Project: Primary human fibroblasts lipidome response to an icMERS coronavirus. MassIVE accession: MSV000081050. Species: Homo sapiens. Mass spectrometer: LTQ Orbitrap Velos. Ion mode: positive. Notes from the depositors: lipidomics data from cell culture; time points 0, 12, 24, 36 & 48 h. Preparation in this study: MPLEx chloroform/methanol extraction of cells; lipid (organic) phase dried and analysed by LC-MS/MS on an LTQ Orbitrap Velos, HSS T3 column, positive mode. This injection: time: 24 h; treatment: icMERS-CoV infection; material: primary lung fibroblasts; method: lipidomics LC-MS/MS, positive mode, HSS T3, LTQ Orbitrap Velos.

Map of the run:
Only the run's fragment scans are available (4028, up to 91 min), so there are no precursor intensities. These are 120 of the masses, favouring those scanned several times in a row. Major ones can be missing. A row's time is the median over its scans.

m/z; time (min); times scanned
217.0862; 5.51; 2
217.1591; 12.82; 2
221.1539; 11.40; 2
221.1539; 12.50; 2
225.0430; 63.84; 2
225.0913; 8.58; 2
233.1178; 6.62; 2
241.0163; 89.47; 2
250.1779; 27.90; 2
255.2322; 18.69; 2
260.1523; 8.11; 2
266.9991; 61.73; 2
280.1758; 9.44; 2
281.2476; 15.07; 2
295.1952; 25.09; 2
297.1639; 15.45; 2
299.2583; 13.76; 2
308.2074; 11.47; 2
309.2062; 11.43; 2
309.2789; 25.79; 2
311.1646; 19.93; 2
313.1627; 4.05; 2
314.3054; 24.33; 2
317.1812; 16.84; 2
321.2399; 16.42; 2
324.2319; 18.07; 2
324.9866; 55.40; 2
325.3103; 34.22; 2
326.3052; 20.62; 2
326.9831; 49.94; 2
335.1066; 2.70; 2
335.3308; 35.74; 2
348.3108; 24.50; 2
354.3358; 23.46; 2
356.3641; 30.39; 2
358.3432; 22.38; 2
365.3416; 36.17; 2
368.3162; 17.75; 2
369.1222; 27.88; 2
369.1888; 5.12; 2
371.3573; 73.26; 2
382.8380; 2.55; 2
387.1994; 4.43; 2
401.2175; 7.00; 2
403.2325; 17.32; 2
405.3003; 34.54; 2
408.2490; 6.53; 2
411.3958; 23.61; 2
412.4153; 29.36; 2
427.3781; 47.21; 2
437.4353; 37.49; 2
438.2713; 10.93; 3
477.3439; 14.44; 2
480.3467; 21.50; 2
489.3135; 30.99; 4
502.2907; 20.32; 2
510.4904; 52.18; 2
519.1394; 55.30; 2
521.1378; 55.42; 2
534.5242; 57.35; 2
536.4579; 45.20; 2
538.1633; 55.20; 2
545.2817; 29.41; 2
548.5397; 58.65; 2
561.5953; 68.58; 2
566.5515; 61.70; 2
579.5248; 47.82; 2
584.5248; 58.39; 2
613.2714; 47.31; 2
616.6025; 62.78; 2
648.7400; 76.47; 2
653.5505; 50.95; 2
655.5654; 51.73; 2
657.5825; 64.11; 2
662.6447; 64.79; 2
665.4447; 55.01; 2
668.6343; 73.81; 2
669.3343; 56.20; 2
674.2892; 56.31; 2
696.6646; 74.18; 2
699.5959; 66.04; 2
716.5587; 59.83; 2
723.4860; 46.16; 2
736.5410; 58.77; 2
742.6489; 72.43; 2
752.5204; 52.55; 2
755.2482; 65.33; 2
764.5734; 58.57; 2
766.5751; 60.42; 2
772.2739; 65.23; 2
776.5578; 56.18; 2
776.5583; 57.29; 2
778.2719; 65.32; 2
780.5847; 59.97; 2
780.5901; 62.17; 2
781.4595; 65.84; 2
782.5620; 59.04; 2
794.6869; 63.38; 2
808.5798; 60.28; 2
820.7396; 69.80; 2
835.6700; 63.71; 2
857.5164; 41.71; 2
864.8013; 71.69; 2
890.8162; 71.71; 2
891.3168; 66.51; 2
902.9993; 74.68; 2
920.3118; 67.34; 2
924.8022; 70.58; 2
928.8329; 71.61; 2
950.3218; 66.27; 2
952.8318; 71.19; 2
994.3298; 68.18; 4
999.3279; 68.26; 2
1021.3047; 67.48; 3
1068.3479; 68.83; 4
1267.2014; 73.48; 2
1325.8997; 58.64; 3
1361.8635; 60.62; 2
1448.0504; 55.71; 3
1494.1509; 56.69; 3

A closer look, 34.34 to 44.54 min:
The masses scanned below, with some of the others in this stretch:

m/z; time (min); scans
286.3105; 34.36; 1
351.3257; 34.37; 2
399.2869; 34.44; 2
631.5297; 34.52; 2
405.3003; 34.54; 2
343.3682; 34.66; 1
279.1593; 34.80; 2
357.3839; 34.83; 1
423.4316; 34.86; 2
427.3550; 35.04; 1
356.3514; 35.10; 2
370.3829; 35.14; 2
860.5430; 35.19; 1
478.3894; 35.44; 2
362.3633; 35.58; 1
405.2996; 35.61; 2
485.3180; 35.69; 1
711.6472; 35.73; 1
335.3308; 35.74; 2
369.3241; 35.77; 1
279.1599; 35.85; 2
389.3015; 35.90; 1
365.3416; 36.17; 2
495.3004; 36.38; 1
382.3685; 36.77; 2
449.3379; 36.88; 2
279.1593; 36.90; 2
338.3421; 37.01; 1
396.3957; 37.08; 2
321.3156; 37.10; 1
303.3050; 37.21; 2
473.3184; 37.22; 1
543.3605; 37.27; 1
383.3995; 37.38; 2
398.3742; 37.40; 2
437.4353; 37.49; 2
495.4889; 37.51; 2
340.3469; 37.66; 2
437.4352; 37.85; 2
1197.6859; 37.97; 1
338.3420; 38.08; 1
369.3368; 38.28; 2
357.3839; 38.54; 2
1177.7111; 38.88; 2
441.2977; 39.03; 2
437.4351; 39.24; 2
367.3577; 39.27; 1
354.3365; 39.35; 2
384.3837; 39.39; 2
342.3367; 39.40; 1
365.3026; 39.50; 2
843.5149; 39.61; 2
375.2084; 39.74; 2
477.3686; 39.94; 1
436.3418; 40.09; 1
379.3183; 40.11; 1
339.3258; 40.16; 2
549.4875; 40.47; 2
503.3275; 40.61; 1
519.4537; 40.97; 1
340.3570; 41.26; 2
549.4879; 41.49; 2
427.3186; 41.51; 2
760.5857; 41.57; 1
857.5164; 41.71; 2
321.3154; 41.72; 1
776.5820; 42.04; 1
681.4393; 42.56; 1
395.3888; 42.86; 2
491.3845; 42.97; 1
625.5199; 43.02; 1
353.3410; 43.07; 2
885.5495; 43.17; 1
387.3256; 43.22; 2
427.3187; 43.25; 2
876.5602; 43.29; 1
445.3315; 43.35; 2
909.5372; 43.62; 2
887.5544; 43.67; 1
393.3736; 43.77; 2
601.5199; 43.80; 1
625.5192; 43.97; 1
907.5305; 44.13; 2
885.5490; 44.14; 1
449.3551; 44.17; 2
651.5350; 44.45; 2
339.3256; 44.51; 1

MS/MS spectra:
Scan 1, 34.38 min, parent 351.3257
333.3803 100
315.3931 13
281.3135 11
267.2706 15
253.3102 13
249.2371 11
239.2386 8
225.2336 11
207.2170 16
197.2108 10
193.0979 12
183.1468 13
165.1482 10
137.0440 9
The ion is C23H43O2+. This scan alone may not settle the call. Much of the strong signal is not assigned to this ion.

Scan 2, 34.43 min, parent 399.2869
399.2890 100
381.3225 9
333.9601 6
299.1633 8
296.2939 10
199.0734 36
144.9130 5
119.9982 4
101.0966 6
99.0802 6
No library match. Formula candidates: C24H40NaO3+, score 0.13. Fragments with one fitting formula: 101.0966 C6H13O+.

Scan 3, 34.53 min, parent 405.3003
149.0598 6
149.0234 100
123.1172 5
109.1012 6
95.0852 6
Tentative composition C25H41O4+. This scan alone may not settle the call.
Assigned peaks: 95.0852 C7H11+ | 109.1012 C8H13+ | 123.1172 C9H15+ | 149.0234 C8H5O3+ | 149.0598 C9H9O2+

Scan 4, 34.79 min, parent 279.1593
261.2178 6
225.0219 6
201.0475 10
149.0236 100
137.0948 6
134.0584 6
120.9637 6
Likely formula C16H22O4 ([M+H]+, ion C16H23O4+). Class: Benzene and substituted derivatives. This scan alone may not settle the call.
Assigned peaks: 149.0236 C8H5O3+
Candidates for C16H22O4 [M+H]+, with the chance of each: Dibutyl phthalate, CCCCOC(=O)c1ccccc1C(=O)OCCCC: 0.27 | Diisobutyl phthalate, CC(C)COC(=O)c1ccccc1C(=O)OCC(C)C: 0.06 | Octyl hydrogen phthalate, CCCCCCCCOC(=O)c1ccccc1C(=O)O: 0.05 | something else: 0.62

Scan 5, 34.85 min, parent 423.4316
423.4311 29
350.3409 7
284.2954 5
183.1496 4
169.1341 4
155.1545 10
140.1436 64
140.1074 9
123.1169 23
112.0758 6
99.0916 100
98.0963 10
Tentatively N-(2,2,6,6-tetramethylpiperidin-4-yl)octadecanamide, CCCCCCCCCCCCCCCCCC(=O)NC1CC(C)(C)NC(C)(C)C1 or a related isomer (C27H54N2O, [M+H]+).
Assigned peaks: 98.0963 C6H12N+ | 99.0916 C5H11N2+ | 112.0758 C6H10NO+ | 123.1169 C9H15+ | 140.1074 C8H14NO+ | 140.1436 C9H18N+ | 155.1545 C9H19N2+ | 169.1341 C9H17N2O+ | 183.1496 C10H19N2O+ | 284.2954 C18H38NO+ | 350.3409 C23H44NO+ (C4H11N lost) | 423.4311 C27H55N2O+ precursor

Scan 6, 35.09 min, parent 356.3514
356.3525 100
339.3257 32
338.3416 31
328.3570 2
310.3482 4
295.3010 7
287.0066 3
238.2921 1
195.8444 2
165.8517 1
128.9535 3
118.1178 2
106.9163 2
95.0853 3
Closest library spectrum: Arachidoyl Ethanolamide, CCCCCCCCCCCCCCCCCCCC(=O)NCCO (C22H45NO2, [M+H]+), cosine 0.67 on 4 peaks; too weak to name it. Formula candidates: C22H46NO2+, score 0.96. If right, neutral C22H45NO2, [M+H]+. If C22H46NO2+: peaks explained: 339.3257 C22H43O2+, 338.3416 C22H44NO+, 328.3570 C21H46NO+, 310.3482 C21H44N+, 295.3010 C20H39O+, 95.0853 C7H11+. Precursor loses NH3 to 339.3257, H2O to 338.3416.

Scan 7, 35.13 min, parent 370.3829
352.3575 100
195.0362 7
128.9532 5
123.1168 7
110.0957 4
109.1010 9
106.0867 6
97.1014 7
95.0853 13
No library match. Formula: undetermined. Fragments with one fitting formula: 123.1168 C9H15+, 109.1010 C8H13+, 106.0867 C4H12NO2+, 97.1014 C7H13+, 95.0853 C7H11+.

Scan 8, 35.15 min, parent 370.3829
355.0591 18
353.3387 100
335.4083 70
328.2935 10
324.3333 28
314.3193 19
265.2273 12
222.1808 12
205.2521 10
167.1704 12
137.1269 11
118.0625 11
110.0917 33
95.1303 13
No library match. Formula: undetermined. Precursor loses C4H8 to 314.3193.

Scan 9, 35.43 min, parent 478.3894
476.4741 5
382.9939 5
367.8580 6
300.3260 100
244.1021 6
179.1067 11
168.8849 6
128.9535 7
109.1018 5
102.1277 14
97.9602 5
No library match. Formula candidates: C29H52NO4+, score 0.66. If C29H52NO4+: assigned ions: 300.3260 C19H42NO+, 179.1067 C11H15O2+, 109.1018 C8H13+, 102.1277 C6H16N+.

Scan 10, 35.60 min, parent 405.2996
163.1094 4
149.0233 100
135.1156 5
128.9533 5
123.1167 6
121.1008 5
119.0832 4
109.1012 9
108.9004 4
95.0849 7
Tentative composition C25H41O4+. This scan alone may not settle the call.
Assigned peaks: 95.0849 C7H11+ | 109.1012 C8H13+ | 121.1008 C9H13+ | 123.1167 C9H15+ | 149.0233 C8H5O3+

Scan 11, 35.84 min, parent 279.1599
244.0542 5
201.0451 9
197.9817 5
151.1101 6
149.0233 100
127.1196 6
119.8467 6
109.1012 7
Likely formula C16H22O4 ([M+H]+, ion C16H23O4+).
Assigned peaks: 109.1012 C8H13+ | 149.0233 C8H5O3+

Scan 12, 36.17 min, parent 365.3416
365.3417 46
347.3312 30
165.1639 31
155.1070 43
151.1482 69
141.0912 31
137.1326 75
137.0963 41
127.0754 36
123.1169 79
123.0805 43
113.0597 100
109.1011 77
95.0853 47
The ion is C24H45O2+.
Assigned peaks: 95.0853 C7H11+ | 109.1011 C8H13+ | 113.0597 C6H9O2+ | 123.0805 C8H11O+ | 123.1169 C9H15+ | 127.0754 C7H11O2+ | 137.0963 C9H13O+ | 137.1326 C10H17+ | 141.0912 C8H13O2+ | 151.1482 C11H19+ | 155.1070 C9H15O2+ | 165.1639 C12H21+ | 347.3312 C24H43O+ (H2O lost) | 365.3417 C24H45O2+ precursor

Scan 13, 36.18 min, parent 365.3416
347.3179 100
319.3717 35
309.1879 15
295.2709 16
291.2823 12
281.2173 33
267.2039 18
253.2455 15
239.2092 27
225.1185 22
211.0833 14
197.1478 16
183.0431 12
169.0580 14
The ion is C24H45O2+. This scan alone may not settle the call. Much of the strong signal is not assigned to this ion.

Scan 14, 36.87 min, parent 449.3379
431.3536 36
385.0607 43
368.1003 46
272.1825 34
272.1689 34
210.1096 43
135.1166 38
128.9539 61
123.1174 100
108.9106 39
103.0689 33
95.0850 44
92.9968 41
Tentative composition C26H45N2O4+.

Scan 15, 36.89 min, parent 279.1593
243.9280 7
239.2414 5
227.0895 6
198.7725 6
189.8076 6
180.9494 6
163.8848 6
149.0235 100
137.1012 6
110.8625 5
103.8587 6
Tentatively Dibutyl phthalate, CCCCOC(=O)c1ccccc1C(=O)OCCCC or a related isomer (C16H22O4, [M+H]+). Class: Benzene and substituted derivatives.
Assigned peaks: 149.0235 C8H5O3+

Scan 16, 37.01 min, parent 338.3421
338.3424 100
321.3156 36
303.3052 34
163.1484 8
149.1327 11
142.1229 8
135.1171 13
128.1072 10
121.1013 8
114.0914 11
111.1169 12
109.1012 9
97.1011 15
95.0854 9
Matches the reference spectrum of FA 22:1 amide: C22H43NO, ion [M+H]+. Double-bond position and branching are not determined.
Assigned peaks: 97.1011 C7H13+ | 109.1012 C8H13+ | 111.1169 C8H15+ | 114.0914 C6H12NO+ | 121.1013 C9H13+ | 128.1072 C7H14NO+ | 135.1171 C10H15+ | 142.1229 C8H16NO+ | 149.1327 C11H17+ | 163.1484 C12H19+ | 303.3052 C22H39+ (H2O + NH3 lost) | 321.3156 C22H41O+ (NH3 lost) | 338.3424 C22H44NO+ precursor

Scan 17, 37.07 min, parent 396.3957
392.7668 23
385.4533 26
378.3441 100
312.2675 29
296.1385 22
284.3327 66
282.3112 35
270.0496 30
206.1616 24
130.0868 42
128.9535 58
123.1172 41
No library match. Formula: undetermined. Fragments with one fitting formula: 130.0868 C6H12NO2+, 123.1172 C9H15+.

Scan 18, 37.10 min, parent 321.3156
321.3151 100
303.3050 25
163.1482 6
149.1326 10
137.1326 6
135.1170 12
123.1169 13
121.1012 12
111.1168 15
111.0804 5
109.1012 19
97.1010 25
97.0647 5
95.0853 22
Appears at about the same time as scan 16, and the two masses fit one molecule, C22H43NO, as [M+H]+ there and [M+H-NH3]+ here. So this ion is probably C22H41O+.
Assigned peaks: 95.0853 C7H11+ | 97.0647 C6H9O+ | 97.1010 C7H13+ | 109.1012 C8H13+ | 111.0804 C7H11O+ | 111.1168 C8H15+ | 121.1012 C9H13+ | 123.1169 C9H15+ | 135.1170 C10H15+ | 137.1326 C10H17+ | 149.1326 C11H17+ | 163.1482 C12H19+ | 303.3050 C22H39+ (H2O lost) | 321.3151 C22H41O+ precursor

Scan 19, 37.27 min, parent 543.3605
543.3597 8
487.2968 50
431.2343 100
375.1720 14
Likely formula C33H51O4P ([M+H]+, ion C33H52O4P+).
Assigned peaks: 375.1720 C21H28O4P+ | 431.2343 C25H36O4P+ | 487.2968 C29H44O4P+ (C4H8 lost) | 543.3597 C33H52O4P+ precursor
Candidates for C33H51O4P [M+H]+, with the chance of each: CCC(C)OP1(=O)Oc2c(cc(C(C)(C)C)cc2C(C)(C)C)Cc2cc(C(C)(C)C)cc(C(C)(C)C)c2O1: 0.11 | something else: 0.89

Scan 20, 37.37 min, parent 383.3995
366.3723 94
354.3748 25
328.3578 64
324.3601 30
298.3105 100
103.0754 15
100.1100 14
Likely formula C24H50N2O ([M+H]+, ion C24H51N2O+).
Assigned peaks: 298.3105 C19H40NO+ (C5H11N lost) | 328.3578 C21H46NO+ (C3H5N lost) | 354.3748 C23H48NO+ (CH3N lost) | 366.3723 C24H48NO+ (NH3 lost)
Candidates for C24H50N2O [M+H]+, with the chance of each: CCCCCCCCCCCCCCCCCCNCCCCNC(C)=O: 0.11 | CCCCCCCCCCCCCCCCCCC(=O)NCCCCCN (in silico): 0.07 | N-(2-aminoethyl)docosanamide, CCCCCCCCCCCCCCCCCCCCCC(=O)NCCN: 0.04 | something else: 0.78

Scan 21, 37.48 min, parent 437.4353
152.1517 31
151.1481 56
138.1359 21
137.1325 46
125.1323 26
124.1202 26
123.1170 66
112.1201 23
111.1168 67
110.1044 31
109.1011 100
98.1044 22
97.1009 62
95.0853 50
Tentative composition C29H57O2+.
Assigned peaks: 95.0853 C7H11+ | 97.1009 C7H13+ | 109.1011 C8H13+ | 111.1168 C8H15+ | 123.1170 C9H15+ | 125.1323 C9H17+ | 137.1325 C10H17+ | 151.1481 C11H19+

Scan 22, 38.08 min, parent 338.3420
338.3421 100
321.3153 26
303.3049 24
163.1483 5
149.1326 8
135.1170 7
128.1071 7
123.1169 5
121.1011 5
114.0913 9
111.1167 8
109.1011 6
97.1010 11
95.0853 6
[M+H]+ of FA 22:1 amide, C22H43NO; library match, given at the level the spectrum supports.
Assigned peaks: 97.1010 C7H13+ | 109.1011 C8H13+ | 111.1167 C8H15+ | 114.0913 C6H12NO+ | 121.1011 C9H13+ | 123.1169 C9H15+ | 128.1071 C7H14NO+ | 135.1170 C10H15+ | 149.1326 C11H17+ | 163.1483 C12H19+ | 303.3049 C22H39+ (H2O + NH3 lost) | 321.3153 C22H41O+ (NH3 lost) | 338.3421 C22H44NO+ precursor

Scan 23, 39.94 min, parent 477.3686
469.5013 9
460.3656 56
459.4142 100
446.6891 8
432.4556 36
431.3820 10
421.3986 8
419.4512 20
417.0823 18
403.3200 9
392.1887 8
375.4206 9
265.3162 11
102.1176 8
Tentative composition C28H49N2O4+. Another ion of the same compound would help confirm this. Much of the strong signal is not assigned to this ion.

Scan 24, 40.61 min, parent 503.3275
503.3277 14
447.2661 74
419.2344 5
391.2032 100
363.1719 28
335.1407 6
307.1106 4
Likely formula C30H47O4P ([M+H]+, ion C30H48O4P+).
Assigned peaks: 307.1106 C16H20O4P+ | 335.1407 C18H24O4P+ | 363.1719 C20H28O4P+ | 391.2032 C22H32O4P+ | 419.2344 C24H36O4P+ (C6H12 lost) | 447.2661 C26H40O4P+ (C4H8 lost) | 503.3277 C30H48O4P+ precursor

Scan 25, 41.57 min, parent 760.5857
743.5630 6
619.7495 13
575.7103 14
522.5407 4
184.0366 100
The ion is C42H83NO8P+.
Assigned peaks: 184.0366 C4H11NO5P+

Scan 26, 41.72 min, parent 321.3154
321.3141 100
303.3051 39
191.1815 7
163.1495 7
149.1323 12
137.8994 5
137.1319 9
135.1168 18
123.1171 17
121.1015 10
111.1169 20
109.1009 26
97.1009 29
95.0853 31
The ion is C22H41O+.
Assigned peaks: 95.0853 C7H11+ | 97.1009 C7H13+ | 109.1009 C8H13+ | 111.1169 C8H15+ | 121.1015 C9H13+ | 123.1171 C9H15+ | 135.1168 C10H15+ | 137.1319 C10H17+ | 149.1323 C11H17+ | 303.3051 C22H39+ (H2O lost) | 321.3141 C22H41O+ precursor

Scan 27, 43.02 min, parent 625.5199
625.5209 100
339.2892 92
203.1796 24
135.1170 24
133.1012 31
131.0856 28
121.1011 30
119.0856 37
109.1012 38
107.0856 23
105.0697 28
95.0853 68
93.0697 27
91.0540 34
Likely formula C41H70O5 ([M+H-H2O]+, ion C41H69O4+).
Assigned peaks: 91.0540 C7H7+ | 93.0697 C7H9+ | 95.0853 C7H11+ | 105.0697 C8H9+ | 107.0856 C8H11+ | 109.1012 C8H13+ | 119.0856 C9H11+ | 121.1011 C9H13+ | 131.0856 C10H11+ | 133.1012 C10H13+ | 135.1170 C10H15+ | 203.1796 C15H23+ | 339.2892 C21H39O3+ | 625.5209 C41H69O4+ precursor

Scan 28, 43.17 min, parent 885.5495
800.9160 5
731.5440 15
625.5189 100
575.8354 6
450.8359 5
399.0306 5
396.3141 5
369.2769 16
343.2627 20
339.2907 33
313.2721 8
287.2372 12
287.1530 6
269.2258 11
Likely formula C47H81O13P ([M+H]+, ion C47H82O13P+).
Assigned peaks: 269.2258 C20H29+ | 287.2372 C20H31O+ | 339.2907 C21H39O3+ | 343.2627 C23H35O2+ | 369.2769 C18H42O5P+

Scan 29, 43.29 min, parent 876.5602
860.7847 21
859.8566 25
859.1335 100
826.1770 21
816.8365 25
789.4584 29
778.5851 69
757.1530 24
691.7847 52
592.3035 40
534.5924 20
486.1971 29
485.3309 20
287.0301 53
Tentative composition C45H83NO13P+. Much of the strong signal is not assigned to this ion.

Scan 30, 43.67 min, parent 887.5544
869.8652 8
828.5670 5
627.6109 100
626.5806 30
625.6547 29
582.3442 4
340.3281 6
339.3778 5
Tentative composition C47H82O13P+. What was isolated is the M+2 isotope of that ion.

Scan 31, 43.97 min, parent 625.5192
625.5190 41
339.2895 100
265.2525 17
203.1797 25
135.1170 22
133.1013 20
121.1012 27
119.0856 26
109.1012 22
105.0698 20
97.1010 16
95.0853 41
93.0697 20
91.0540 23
Likely formula C41H70O5 ([M+H-H2O]+, ion C41H69O4+).
Assigned peaks: 91.0540 C7H7+ | 93.0697 C7H9+ | 95.0853 C7H11+ | 97.1010 C7H13+ | 105.0698 C8H9+ | 109.1012 C8H13+ | 119.0856 C9H11+ | 121.1012 C9H13+ | 133.1013 C10H13+ | 135.1170 C10H15+ | 203.1797 C15H23+ | 265.2525 C18H33O+ | 339.2895 C21H39O3+ | 625.5190 C41H69O4+ precursor

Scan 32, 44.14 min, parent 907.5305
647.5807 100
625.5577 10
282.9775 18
The ion is C47H81NaO13P+. This scan alone may not settle the call.

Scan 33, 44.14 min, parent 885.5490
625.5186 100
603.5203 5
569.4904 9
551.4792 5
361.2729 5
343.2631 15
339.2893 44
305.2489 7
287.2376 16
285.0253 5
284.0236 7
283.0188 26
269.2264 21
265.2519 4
Likely formula C47H81O13P ([M+H]+, ion C47H82O13P+). Class: Glycerophospholipids.
Assigned peaks: 265.2519 C18H33O+ | 269.2264 C20H29+ | 287.2376 C20H31O+ | 305.2489 C20H33O2+ | 339.2893 C21H39O3+ | 343.2631 C23H35O2+ | 361.2729 C23H37O3+ | 551.4792 C31H68O5P+ | 569.4904 C38H65O3+ | 603.5203 C35H71O7+

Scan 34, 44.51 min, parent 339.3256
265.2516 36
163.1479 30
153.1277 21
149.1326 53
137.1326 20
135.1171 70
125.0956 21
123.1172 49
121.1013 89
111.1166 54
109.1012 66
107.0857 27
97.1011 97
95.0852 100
The ion is C22H43O2+.
Assigned peaks: 95.0852 C7H11+ | 97.1011 C7H13+ | 107.0857 C8H11+ | 109.1012 C8H13+ | 111.1166 C8H15+ | 121.1013 C9H13+ | 123.1172 C9H15+ | 125.0956 C8H13O+ | 135.1171 C10H15+ | 137.1326 C10H17+ | 149.1326 C11H17+ | 153.1277 C10H17O+ | 163.1479 C12H19+ | 265.2516 C18H33O+ (C4H10O lost)

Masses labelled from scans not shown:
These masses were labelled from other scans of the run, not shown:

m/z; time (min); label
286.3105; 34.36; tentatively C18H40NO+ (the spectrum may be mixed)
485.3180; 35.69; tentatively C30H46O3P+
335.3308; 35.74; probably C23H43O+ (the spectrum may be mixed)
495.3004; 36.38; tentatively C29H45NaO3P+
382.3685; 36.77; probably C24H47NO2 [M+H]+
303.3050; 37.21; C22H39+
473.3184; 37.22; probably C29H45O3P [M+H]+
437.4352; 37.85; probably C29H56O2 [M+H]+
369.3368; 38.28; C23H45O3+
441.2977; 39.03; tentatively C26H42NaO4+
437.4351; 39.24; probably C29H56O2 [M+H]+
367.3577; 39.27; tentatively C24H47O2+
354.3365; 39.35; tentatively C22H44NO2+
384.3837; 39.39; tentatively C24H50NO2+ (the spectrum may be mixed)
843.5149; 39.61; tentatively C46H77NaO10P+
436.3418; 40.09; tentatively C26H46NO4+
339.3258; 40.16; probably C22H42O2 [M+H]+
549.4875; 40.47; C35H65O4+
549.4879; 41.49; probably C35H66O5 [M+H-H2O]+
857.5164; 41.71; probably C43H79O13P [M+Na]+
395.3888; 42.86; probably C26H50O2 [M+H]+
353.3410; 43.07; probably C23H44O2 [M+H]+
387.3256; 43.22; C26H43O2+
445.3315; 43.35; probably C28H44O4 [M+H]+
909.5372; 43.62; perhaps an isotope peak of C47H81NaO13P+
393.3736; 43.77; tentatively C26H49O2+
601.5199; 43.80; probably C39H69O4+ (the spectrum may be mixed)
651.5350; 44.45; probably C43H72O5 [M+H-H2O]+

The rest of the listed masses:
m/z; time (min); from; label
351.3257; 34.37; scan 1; probably C23H43O2+ (the spectrum may be mixed)
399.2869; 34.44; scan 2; unknown
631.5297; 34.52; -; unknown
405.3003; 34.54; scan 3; tentatively C25H41O4+
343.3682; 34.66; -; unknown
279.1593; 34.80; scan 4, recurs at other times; probably C16H22O4 [M+H]+ (perhaps background, or a peak's tail)
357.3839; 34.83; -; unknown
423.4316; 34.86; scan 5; tentatively N-(2,2,6,6-tetramethylpiperidin-4-yl)octadecanamide or an isomer, C27H54N2O [M+H]+, usually a lab contaminant
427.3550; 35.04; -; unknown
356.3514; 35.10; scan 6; unknown
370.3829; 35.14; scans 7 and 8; unknown
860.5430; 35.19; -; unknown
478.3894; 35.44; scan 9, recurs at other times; unknown (perhaps background, or a peak's tail)
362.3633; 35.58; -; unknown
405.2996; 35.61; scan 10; tentatively C25H41O4+
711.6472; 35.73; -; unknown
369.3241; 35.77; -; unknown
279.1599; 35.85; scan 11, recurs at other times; probably C16H22O4 [M+H]+ (perhaps background, or a peak's tail)
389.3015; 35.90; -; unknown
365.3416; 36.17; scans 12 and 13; C24H45O2+
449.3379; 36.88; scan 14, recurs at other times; tentatively C26H45N2O4+ (perhaps background, or a peak's tail)
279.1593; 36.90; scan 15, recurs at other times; tentatively Dibutyl phthalate or an isomer, C16H22O4 [M+H]+, usually a lab contaminant (perhaps background, or a peak's tail)
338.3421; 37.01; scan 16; putatively FA 22:1 amide, C22H43NO [M+H]+, usually a lab contaminant
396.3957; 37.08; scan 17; unknown
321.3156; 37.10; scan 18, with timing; probably [M+H-NH3]+ of the molecule that gives 338.3421 (putatively FA 22:1 amide), usually a lab contaminant
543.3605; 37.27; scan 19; probably C33H51O4P [M+H]+
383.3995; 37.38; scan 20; probably C24H50N2O [M+H]+
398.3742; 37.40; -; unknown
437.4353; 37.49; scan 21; tentatively C29H57O2+
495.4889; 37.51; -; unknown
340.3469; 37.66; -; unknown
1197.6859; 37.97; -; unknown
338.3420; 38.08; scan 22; putatively FA 22:1 amide, C22H43NO [M+H]+, usually a lab contaminant
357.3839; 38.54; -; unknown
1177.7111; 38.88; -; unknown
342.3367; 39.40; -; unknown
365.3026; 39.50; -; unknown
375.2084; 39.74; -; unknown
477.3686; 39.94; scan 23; tentatively C28H49N2O4+ (the spectrum may be mixed)
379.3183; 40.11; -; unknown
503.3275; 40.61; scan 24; probably C30H47O4P [M+H]+
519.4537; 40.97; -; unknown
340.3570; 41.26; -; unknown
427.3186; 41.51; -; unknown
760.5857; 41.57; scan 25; C42H83NO8P+
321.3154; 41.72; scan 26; C22H41O+
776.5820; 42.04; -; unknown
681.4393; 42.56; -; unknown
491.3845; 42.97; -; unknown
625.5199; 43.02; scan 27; probably C41H70O5 [M+H-H2O]+
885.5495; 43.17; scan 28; probably C47H81O13P [M+H]+
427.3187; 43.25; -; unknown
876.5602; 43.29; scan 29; tentatively C45H83NO13P+ (the spectrum may be mixed)
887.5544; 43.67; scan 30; perhaps an isotope peak of C47H82O13P+
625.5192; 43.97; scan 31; probably C41H70O5 [M+H-H2O]+
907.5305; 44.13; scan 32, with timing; probably [M+Na]+ of the molecule that gives 885.5490 (C47H81O13P)
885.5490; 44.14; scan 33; probably C47H81O13P [M+H]+
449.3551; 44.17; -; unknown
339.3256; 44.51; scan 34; C22H43O2+

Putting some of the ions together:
- At 37.01 min, 2 masses probably come from one molecule, putatively FA 22:1 amide (C22H43NO), usually a lab contaminant: 338.3421 [M+H]+ and 321.3156 [M+H-NH3]+.
- At 44.14 min, 2 masses probably come from one molecule, C47H81O13P: 885.5490 [M+H]+ and 907.5305 [M+Na]+.